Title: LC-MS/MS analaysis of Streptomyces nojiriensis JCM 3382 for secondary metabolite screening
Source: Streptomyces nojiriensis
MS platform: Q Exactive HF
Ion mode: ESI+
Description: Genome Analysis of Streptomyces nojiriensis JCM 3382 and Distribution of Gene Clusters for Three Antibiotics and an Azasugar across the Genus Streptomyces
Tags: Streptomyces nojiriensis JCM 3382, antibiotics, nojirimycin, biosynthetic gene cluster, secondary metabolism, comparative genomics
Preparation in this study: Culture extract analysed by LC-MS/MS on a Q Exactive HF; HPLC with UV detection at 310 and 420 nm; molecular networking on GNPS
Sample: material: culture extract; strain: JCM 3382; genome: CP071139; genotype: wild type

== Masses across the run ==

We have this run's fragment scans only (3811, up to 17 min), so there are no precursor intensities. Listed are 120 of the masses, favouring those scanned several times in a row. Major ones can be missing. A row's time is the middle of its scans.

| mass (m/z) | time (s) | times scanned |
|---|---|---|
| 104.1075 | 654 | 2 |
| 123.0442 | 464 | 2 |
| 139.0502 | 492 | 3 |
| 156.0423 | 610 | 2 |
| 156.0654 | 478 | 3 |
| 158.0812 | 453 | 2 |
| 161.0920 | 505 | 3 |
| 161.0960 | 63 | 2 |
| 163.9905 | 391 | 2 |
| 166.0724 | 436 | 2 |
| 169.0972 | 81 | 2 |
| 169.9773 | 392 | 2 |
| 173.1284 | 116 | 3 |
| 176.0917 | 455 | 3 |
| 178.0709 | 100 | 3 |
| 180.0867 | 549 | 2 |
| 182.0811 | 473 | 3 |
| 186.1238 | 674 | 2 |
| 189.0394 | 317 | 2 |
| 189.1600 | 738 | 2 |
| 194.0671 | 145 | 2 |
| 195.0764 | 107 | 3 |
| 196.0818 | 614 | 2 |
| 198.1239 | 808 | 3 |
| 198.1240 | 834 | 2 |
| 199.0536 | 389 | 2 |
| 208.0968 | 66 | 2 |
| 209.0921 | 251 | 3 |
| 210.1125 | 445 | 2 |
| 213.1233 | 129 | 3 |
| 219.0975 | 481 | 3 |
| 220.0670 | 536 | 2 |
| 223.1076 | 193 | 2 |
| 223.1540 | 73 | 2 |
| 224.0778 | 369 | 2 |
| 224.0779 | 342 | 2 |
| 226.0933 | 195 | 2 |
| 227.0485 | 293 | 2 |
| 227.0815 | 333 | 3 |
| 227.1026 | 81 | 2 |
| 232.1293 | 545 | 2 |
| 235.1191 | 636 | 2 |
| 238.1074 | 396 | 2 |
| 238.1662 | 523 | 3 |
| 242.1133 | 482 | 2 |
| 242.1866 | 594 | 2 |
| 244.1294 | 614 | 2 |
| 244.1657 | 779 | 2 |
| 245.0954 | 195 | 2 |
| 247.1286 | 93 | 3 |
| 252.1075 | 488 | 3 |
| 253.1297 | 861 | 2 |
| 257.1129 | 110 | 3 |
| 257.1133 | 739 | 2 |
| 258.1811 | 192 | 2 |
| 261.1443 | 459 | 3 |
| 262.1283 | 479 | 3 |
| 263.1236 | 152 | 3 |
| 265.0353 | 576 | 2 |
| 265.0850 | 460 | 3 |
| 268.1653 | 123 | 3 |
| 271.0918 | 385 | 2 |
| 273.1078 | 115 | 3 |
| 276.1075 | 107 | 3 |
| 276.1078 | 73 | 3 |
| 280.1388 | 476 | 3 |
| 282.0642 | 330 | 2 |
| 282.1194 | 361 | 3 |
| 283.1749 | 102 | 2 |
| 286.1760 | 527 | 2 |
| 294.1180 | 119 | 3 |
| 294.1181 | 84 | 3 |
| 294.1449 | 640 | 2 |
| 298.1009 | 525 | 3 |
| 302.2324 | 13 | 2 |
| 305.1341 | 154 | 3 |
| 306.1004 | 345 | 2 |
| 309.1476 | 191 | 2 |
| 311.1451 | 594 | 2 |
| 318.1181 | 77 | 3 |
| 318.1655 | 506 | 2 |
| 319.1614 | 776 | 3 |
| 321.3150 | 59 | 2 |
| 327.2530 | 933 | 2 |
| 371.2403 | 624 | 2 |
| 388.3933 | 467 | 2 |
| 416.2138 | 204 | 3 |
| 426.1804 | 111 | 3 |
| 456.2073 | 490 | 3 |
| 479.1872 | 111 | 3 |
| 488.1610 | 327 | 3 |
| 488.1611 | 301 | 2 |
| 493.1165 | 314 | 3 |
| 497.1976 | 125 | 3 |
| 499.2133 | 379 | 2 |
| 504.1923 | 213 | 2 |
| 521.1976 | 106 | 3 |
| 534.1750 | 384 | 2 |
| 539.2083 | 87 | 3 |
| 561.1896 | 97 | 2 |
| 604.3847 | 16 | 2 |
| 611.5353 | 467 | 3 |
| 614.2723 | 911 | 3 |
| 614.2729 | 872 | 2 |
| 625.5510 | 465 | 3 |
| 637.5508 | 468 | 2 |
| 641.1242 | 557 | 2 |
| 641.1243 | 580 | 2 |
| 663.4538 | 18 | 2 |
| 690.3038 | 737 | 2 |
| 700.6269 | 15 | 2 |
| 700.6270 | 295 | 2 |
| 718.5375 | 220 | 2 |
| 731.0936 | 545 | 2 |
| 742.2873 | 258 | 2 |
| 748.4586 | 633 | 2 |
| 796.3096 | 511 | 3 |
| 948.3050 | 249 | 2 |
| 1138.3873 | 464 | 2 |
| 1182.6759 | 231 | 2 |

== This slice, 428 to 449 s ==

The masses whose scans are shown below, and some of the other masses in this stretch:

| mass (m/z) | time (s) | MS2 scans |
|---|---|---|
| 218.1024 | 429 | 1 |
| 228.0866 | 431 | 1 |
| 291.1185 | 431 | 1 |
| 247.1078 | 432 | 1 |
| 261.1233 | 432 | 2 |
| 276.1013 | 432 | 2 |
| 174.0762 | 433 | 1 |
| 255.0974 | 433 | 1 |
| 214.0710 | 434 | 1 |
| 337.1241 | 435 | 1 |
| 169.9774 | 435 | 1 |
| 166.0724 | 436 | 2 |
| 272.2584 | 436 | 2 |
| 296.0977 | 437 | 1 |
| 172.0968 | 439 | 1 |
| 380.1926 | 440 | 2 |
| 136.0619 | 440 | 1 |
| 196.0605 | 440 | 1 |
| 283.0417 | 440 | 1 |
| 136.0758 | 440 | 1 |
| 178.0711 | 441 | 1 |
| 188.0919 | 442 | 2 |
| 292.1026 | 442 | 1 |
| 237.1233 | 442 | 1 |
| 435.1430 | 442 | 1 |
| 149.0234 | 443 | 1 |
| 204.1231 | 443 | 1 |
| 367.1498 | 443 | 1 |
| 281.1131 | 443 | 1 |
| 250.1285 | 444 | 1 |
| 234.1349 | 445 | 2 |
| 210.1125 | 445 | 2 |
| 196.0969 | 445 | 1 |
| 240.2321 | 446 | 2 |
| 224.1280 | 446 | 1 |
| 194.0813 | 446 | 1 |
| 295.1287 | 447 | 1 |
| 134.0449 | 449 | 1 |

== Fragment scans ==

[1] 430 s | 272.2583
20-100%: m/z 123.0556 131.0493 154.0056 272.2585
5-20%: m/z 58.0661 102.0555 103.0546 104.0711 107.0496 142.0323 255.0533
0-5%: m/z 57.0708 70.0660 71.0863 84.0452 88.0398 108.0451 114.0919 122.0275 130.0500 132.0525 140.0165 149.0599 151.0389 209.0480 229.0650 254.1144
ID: C16H34NO2+; most likely C16H33NO2 as [M+H]+. No structure assigned.

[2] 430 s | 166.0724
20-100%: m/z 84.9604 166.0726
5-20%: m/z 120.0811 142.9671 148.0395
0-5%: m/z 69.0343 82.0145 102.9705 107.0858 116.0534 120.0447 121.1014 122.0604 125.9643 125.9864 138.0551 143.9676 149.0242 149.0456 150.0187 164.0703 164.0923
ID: Best ion formula, uncertain: C6H8N5O+. This spectrum alone may not be enough to confirm it.

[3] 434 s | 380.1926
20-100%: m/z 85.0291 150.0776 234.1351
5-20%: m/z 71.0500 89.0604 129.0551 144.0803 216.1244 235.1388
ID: Losses from the precursor: C6H10O4 to 234.1351. Formula candidates: C17H26N5O5+ 0.84. Top candidate: [M+H]+ of C17H25N5O5. Under C17H26N5O5+: assigned product ions: 150.0776 C6H8N5+, 144.0803 C10H10N+, 129.0551 C6H9O3+, 85.0291 C4H5O2+, 71.0500 C4H7O+. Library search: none.

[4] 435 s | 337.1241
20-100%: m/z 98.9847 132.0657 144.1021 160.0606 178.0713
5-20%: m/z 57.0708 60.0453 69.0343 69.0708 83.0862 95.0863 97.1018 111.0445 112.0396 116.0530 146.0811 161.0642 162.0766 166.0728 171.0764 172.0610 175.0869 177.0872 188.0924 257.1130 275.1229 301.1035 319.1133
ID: The ion is C12H21N2O9+. This ion alone may not settle the call. Confidence 0.95.
Fragment ions: 301.1035 C12H17N2O7+ (loss of 2 H2O); 188.0924 C8H14NO4+; 178.0713 C6H12NO5+; 177.0872 C6H13N2O4+; 175.0869 C10H11N2O+; 172.0610 C7H10NO4+; 171.0764 C7H11N2O3+; 162.0766 C6H12NO4+; 160.0606 C6H10NO4+; 146.0811 C6H12NO3+; 144.1021 C7H14NO2+; 132.0657 C5H10NO3+; 112.0396 C5H6NO2+; 111.0445 C6H7O2+; 97.1018 C7H13+; 95.0863 C7H11+; 83.0862 C6H11+; 69.0708 C5H9+; 69.0343 C4H5O+; 60.0453 C2H6NO+; 57.0708 C4H9+

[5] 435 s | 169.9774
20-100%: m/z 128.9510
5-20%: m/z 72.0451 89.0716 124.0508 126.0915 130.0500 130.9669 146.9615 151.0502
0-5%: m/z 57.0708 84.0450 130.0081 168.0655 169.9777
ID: Likely iron adduct ion: FeC4H6N2O2+. Confidence 0.97.

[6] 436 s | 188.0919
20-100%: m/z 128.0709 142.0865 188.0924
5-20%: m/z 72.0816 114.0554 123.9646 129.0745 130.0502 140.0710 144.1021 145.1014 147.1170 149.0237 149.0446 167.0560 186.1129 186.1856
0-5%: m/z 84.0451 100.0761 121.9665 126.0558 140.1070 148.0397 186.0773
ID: C8H14NO4+; most likely C8H13NO4 as [M+H]+. No structure assigned. Confidence 0.96. Likely class: Carboxylic acids and derivatives.
Fragment ions: 188.0924 C8H14NO4+ (precursor); 144.1021 C7H14NO2+ (loss of CO2); 142.0865 C7H12NO2+ (loss of CH2O2); 140.0710 C7H10NO2+ (loss of CH4O2); 130.0502 C5H8NO3+ (loss of C3H6O); 128.0709 C6H10NO2+ (loss of C2H4O2); 126.0558 C6H8NO2+ (loss of C2H6O2); 114.0554 C5H8NO2+ (loss of C3H6O2); 100.0761 C5H10NO+ (loss of C3H4O3); 84.0451 C4H6NO+; 72.0816 C4H10N+

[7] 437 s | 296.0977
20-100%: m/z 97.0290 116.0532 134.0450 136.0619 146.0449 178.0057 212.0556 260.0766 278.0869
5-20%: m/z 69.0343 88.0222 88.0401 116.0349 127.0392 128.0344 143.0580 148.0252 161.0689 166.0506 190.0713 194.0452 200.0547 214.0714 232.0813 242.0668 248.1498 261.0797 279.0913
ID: C10H18NO9+; most likely C10H17NO9 as [M+H]+. No structure assigned. Confidence 0.93. Likely class: Carboxylic acids and derivatives.
Fragment ions: 260.0766 C10H14NO7+ (loss of 2 H2O); 242.0668 C10H12NO6+ (loss of 3 H2O); 214.0714 C9H12NO5+; 212.0556 C9H10NO5+; 194.0452 C9H8NO4+; 190.0713 C7H12NO5+; 166.0506 C8H8NO3+; 148.0252 C4H6NO5+; 146.0449 C5H8NO4+; 136.0619 C4H10NO4+; 134.0450 C4H8NO4+; 128.0344 C5H6NO3+; 127.0392 C6H7O3+; 116.0349 C4H6NO3+; 97.0290 C5H5O2+; 88.0401 C3H6NO2+; 69.0343 C4H5O+
Ranked candidates for C10H17NO9 [M+H]+: 26% O=C(O)CC(NCC(=O)C(O)C(O)C(O)CO)C(=O)O; 6% O=C(O)CC(NCC1(O)OC(CO)C(O)C1O)C(=O)O; 68% none of these

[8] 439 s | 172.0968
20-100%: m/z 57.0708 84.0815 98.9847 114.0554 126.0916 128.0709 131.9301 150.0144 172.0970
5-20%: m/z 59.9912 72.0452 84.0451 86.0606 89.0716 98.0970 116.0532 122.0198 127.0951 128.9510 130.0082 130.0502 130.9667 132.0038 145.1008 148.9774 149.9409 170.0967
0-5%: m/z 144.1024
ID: C8H14NO3+; most likely C8H13NO3 as [M+H]+. No structure assigned. Confidence 0.83.
Fragment ions: 172.0970 C8H14NO3+ (precursor); 144.1024 C7H14NO2+ (loss of CO); 130.0502 C5H8NO3+ (loss of C3H6); 128.0709 C6H10NO2+ (loss of C2H4O); 126.0916 C7H12NO+ (loss of CH2O2); 114.0554 C5H8NO2+ (loss of C3H6O); 98.0970 C6H12N+ (loss of C2H2O3); 86.0606 C4H8NO+ (loss of C4H6O2); 84.0815 C5H10N+ (loss of C3H4O3); 84.0451 C4H6NO+ (loss of C4H8O2); 72.0452 C3H6NO+; 57.0708 C4H9+

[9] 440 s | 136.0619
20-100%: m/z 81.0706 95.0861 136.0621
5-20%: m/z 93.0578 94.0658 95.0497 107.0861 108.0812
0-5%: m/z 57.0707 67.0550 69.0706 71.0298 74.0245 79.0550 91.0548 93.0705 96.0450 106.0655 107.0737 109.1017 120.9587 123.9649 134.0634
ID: Best ion formula, uncertain: C5H6N5+. This spectrum alone may not be enough to confirm it.

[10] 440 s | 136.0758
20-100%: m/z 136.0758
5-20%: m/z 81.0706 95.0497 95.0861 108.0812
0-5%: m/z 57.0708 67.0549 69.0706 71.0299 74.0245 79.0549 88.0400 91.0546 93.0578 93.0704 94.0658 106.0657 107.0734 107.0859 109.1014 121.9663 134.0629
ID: The ion is C8H10NO+. Confidence 0.96.
Fragment ions: 136.0758 C8H10NO+ (precursor); 108.0812 C7H10N+ (loss of CO); 106.0657 C7H8N+ (loss of CH2O); 95.0497 C6H7O+ (loss of C2H3N); 94.0658 C6H8N+ (loss of C2H2O); 93.0704 C7H9+ (loss of HNCO); 93.0578 C6H7N+•; 91.0546 C7H7+ (loss of CH3NO); 81.0706 C6H9+ (loss of C2HNO); 79.0549 C6H7+ (loss of C2H3NO); 69.0706 C5H9+ (loss of C3HNO); 67.0549 C5H7+ (loss of C3H3NO)

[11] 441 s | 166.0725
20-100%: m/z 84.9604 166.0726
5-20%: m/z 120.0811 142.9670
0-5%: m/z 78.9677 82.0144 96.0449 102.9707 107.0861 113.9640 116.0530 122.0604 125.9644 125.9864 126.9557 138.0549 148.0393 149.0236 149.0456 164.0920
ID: Best ion formula, uncertain: C6H8N5O+. This spectrum alone may not be enough to confirm it.

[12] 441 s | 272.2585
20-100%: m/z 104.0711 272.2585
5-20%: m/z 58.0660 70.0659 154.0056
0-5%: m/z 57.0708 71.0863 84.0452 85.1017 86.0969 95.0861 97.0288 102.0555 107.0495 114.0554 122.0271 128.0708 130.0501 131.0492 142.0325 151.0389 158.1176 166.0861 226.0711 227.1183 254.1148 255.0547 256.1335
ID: The ion is C16H34NO2+. Confidence 0.95. Likely class: Carboxylic acids and derivatives.
Fragment ions: 272.2585 C16H34NO2+ (precursor); 158.1176 C8H16NO2+; 104.0711 C4H10NO2+; 102.0555 C4H8NO2+; 95.0861 C7H11+; 86.0969 C5H12N+; 85.1017 C6H13+; 84.0452 C4H6NO+; 71.0863 C5H11+; 70.0659 C4H8N+; 58.0660 C3H8N+; 57.0708 C4H9+
Ranked candidates for C16H33NO2 [M+H]+: 25% 2-(Dodecyldimethylammonio)acetate, CCCCCCCCCCCC[N+](C)(C)CC(=O)[O-]; 4% delmopinol, CCCC(CCC)CCCC1COCCN1CCO; 71% none of these

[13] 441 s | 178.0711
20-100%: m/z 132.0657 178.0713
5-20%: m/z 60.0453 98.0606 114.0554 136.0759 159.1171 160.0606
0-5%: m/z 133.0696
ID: C6H12NO5+; most likely C6H11NO5 as [M+H]+. No structure assigned. Confidence 0.98. Likely class: Carboxylic acids and derivatives.
Fragment ions: 178.0713 C6H12NO5+ (precursor); 160.0606 C6H10NO4+ (loss of H2O); 132.0657 C5H10NO3+ (loss of CH2O2); 114.0554 C5H8NO2+ (loss of CH2O2 + H2O); 98.0606 C5H8NO+ (loss of CH4O4); 60.0453 C2H6NO+

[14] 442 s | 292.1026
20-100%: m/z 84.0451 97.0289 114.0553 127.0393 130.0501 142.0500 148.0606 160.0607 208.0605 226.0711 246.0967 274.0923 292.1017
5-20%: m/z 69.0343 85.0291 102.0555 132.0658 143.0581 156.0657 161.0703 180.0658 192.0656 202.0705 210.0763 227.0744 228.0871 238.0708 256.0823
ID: The ion is C11H18NO8+. Confidence 1.00. Likely class: Carboxylic acids and derivatives.
Fragment ions: 292.1017 C11H18NO8+ (precursor); 274.0923 C11H16NO7+ (loss of H2O); 256.0823 C11H14NO6+ (loss of 2 H2O); 228.0871 C10H14NO5+ (loss of CH2O2 + H2O); 226.0711 C10H12NO5+; 210.0763 C10H12NO4+; 208.0605 C10H10NO4+; 192.0656 C10H10NO3+; 180.0658 C9H10NO3+; 160.0607 C6H10NO4+; 156.0657 C7H10NO3+; 148.0606 C5H10NO4+; 142.0500 C6H8NO3+; 132.0658 C5H10NO3+; 130.0501 C5H8NO3+; 127.0393 C6H7O3+; 114.0553 C5H8NO2+; 102.0555 C4H8NO2+; 97.0289 C5H5O2+; 85.0291 C4H5O2+; 84.0451 C4H6NO+; 69.0343 C4H5O+

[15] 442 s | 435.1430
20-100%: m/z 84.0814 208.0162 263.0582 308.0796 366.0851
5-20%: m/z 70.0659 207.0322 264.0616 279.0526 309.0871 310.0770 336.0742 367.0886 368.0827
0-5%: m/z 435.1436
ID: [M+H]+ of C20H23ClN4O5; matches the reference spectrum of Cn1cc(C2=NC(C)(C(=O)NC(C(=O)O)C3CCCN3)CO2)c2c(O)cc(Cl)cc21. (Organic acids and derivatives / Carboxylic acids and derivatives).
Fragment ions: 435.1436 C20H24ClN4O5+ (precursor); 309.0871 C17H13N2O4+; 308.0796 C17H12N2O4+•; 263.0582 C13H12ClN2O2+ from *C1(C)COC(c2cn(C)c3cc(Cl)cc(O)c23)=N1; 208.0162 C10H7ClNO2+; 207.0322 C10H8ClN2O+; 84.0814 C5H10N+; 70.0659 C4H8N+ pyrrolinium (proline/pyrrolidine immonium)

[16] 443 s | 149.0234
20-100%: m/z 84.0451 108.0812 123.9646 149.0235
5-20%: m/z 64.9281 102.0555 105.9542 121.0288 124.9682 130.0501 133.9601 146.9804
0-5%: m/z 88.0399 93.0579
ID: The ion is C8H5O3+. Possibly formed in the source. Some main peaks are unassigned, so the spectrum may be mixed.

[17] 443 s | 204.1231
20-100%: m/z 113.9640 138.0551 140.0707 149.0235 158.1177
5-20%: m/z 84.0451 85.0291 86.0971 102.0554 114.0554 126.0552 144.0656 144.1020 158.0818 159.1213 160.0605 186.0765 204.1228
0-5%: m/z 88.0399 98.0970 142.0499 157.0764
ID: The ion is C9H18NO4+. Confidence 1.00. Likely class: Carboxylic acids and derivatives.
Fragment ions: 204.1228 C9H18NO4+ (precursor); 160.0605 C6H10NO4+ (loss of C3H8); 158.1177 C8H16NO2+ (loss of CH2O2); 158.0818 C7H12NO3+ (loss of C2H6O); 144.1020 C7H14NO2+ (loss of C2H4O2); 144.0656 C6H10NO3+ (loss of C3H8O); 142.0499 C6H8NO3+; 140.0707 C7H10NO2+; 138.0551 C7H8NO2+; 126.0552 C6H8NO2+; 114.0554 C5H8NO2+ (loss of C4H10O2); 102.0554 C4H8NO2+; 98.0970 C6H12N+; 88.0399 C3H6NO2+; 86.0971 C5H12N+; 85.0291 C4H5O2+; 84.0451 C4H6NO+

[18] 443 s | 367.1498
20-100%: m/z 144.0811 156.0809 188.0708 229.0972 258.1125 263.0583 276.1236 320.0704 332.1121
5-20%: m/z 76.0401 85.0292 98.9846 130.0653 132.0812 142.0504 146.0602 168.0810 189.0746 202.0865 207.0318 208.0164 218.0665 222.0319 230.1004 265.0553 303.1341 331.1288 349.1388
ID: Likely 1-beta-D-Glucopyranosyl-L-tryptophan, NC(Cc1cn(C2OC(CO)C(O)C(O)C2O)c2ccccc12)C(=O)O or a close isomer (C17H22N2O7, [M+H]+). Confidence 0.82.
Fragment ions: 303.1341 C16H19N2O4+ (loss of CH2O2 + H2O); 276.1236 C15H18NO4+ (loss of C2H5NO3); 263.0583 C16H9NO3+•; 258.1125 C15H16NO3+; 229.0972 C13H13N2O2+; 218.0665 C8H12NO6+; 202.0865 C12H12NO2+; 188.0708 C11H10NO2+; 168.0810 C12H10N+; 156.0809 C11H10N+; 146.0602 C9H8NO+; 144.0811 C10H10N+; 142.0504 C6H8NO3+; 132.0812 C9H10N+; 130.0653 C9H8N+; 85.0292 C4H5O2+; 76.0401 C2H6NO2+

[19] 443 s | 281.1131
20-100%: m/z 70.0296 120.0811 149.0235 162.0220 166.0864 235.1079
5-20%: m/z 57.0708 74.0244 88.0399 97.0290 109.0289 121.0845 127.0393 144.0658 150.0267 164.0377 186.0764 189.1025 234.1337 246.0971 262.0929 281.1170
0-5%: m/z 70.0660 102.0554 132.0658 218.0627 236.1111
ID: C13H17N2O5+; most likely C13H16N2O5 as [M+H]+. No structure assigned. Confidence 0.91.
Fragment ions: 281.1170 C13H17N2O5+ (precursor); 235.1079 C12H15N2O3+ (loss of CH2O2); 189.1025 C11H13N2O+ (loss of C2H4O4); 186.0764 C8H12NO4+ (loss of C5H5NO); 166.0864 C9H12NO2+; 149.0235 C8H5O3+; 144.0658 C6H10NO3+; 132.0658 C5H10NO3+; 127.0393 C6H7O3+; 120.0811 C8H10N+; 109.0289 C6H5O2+; 102.0554 C4H8NO2+; 97.0290 C5H5O2+; 88.0399 C3H6NO2+; 74.0244 C2H4NO2+; 70.0660 C4H8N+; 70.0296 C3H4NO+; 57.0708 C4H9+
Ranked candidates for C13H16N2O5 [M+H]+: 25% beta-aspartyl-phenylalanine, NC(CC(=O)NC(Cc1ccccc1)C(=O)O)C(=O)O; 16% Asp-Phe, NC(CC(=O)O)C(=O)NC(Cc1ccccc1)C(=O)O; 59% none of these

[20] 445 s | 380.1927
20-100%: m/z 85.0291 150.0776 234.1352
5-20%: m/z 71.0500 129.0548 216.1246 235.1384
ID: Losses from the precursor: C6H10O4 to 234.1352. By mass alone: 150.0776 C6H8N5+, 129.0548 C6H9O3+, 85.0291 C4H5O2+. Formula candidates: C17H26N5O5+ 0.33. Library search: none.

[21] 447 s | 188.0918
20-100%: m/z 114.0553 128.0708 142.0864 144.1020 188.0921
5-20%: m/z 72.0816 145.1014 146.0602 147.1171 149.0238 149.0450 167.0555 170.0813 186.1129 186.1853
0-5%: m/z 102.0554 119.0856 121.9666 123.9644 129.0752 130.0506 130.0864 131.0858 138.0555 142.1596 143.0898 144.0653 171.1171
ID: C8H14NO4+; most likely C8H13NO4 as [M+H]+. No structure assigned. Confidence 0.92.
Fragment ions: 188.0921 C8H14NO4+ (precursor); 170.0813 C8H12NO3+ (loss of H2O); 144.1020 C7H14NO2+ (loss of CO2); 144.0653 C6H10NO3+ (loss of C2H4O); 142.0864 C7H12NO2+ (loss of CH2O2); 138.0555 C7H8NO2+; 130.0864 C6H12NO2+ (loss of C2H2O2); 130.0506 C5H8NO3+ (loss of C3H6O); 128.0708 C6H10NO2+ (loss of C2H4O2); 114.0553 C5H8NO2+ (loss of C3H6O2); 102.0554 C4H8NO2+ (loss of C4H6O2); 72.0816 C4H10N+

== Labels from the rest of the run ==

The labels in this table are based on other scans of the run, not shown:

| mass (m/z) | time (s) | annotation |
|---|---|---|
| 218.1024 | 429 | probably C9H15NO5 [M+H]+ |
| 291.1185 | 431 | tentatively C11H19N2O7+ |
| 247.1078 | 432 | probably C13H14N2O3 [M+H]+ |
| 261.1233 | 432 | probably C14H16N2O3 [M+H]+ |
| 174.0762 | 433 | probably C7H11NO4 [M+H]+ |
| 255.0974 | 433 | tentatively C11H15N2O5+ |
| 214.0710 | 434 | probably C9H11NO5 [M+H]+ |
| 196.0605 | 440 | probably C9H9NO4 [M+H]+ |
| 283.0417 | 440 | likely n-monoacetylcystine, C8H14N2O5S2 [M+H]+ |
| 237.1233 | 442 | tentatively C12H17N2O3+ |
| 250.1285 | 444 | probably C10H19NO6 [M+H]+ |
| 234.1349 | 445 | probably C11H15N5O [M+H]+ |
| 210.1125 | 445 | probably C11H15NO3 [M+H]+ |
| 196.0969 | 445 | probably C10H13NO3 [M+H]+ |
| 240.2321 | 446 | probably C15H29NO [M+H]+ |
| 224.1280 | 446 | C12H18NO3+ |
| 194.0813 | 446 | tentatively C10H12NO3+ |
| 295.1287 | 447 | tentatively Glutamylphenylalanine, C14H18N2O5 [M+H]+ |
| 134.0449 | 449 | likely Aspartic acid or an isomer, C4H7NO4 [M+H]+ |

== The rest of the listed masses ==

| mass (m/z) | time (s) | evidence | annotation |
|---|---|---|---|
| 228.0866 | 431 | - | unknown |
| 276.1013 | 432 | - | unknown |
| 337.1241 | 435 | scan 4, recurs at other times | probably C12H21N2O9+ (perhaps background, or a peak's tail) |
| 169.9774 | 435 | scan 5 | probably an iron adduct ion |
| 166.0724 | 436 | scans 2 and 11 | tentatively C6H8N5O+ |
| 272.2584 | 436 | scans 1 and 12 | probably C16H33NO2 [M+H]+ |
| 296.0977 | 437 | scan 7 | probably C10H17NO9 [M+H]+ |
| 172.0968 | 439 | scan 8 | probably C8H13NO3 [M+H]+ |
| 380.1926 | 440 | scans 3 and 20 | unknown |
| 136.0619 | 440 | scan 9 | tentatively C5H6N5+ |
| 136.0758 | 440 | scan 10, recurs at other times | C8H10NO+ (perhaps background, or a peak's tail) |
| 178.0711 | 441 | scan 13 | probably C6H11NO5 [M+H]+ |
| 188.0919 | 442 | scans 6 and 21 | probably C8H13NO4 [M+H]+ |
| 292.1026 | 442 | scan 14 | C11H18NO8+ |
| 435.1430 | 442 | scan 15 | putatively Cn1cc(C2=NC(C)(C(=O)NC(C(=O)O)C3CCCN3)CO2)c2c(O)cc(Cl)cc21, C20H23ClN4O5 [M+H]+ |
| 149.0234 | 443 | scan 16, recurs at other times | probably C8H5O3+ (the spectrum may be mixed) (perhaps background, or a peak's tail) |
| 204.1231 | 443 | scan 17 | C9H18NO4+ |
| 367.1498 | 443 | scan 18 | likely 1-beta-D-Glucopyranosyl-L-tryptophan or an isomer, C17H22N2O7 [M+H]+ |
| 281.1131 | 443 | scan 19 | probably C13H16N2O5 [M+H]+ |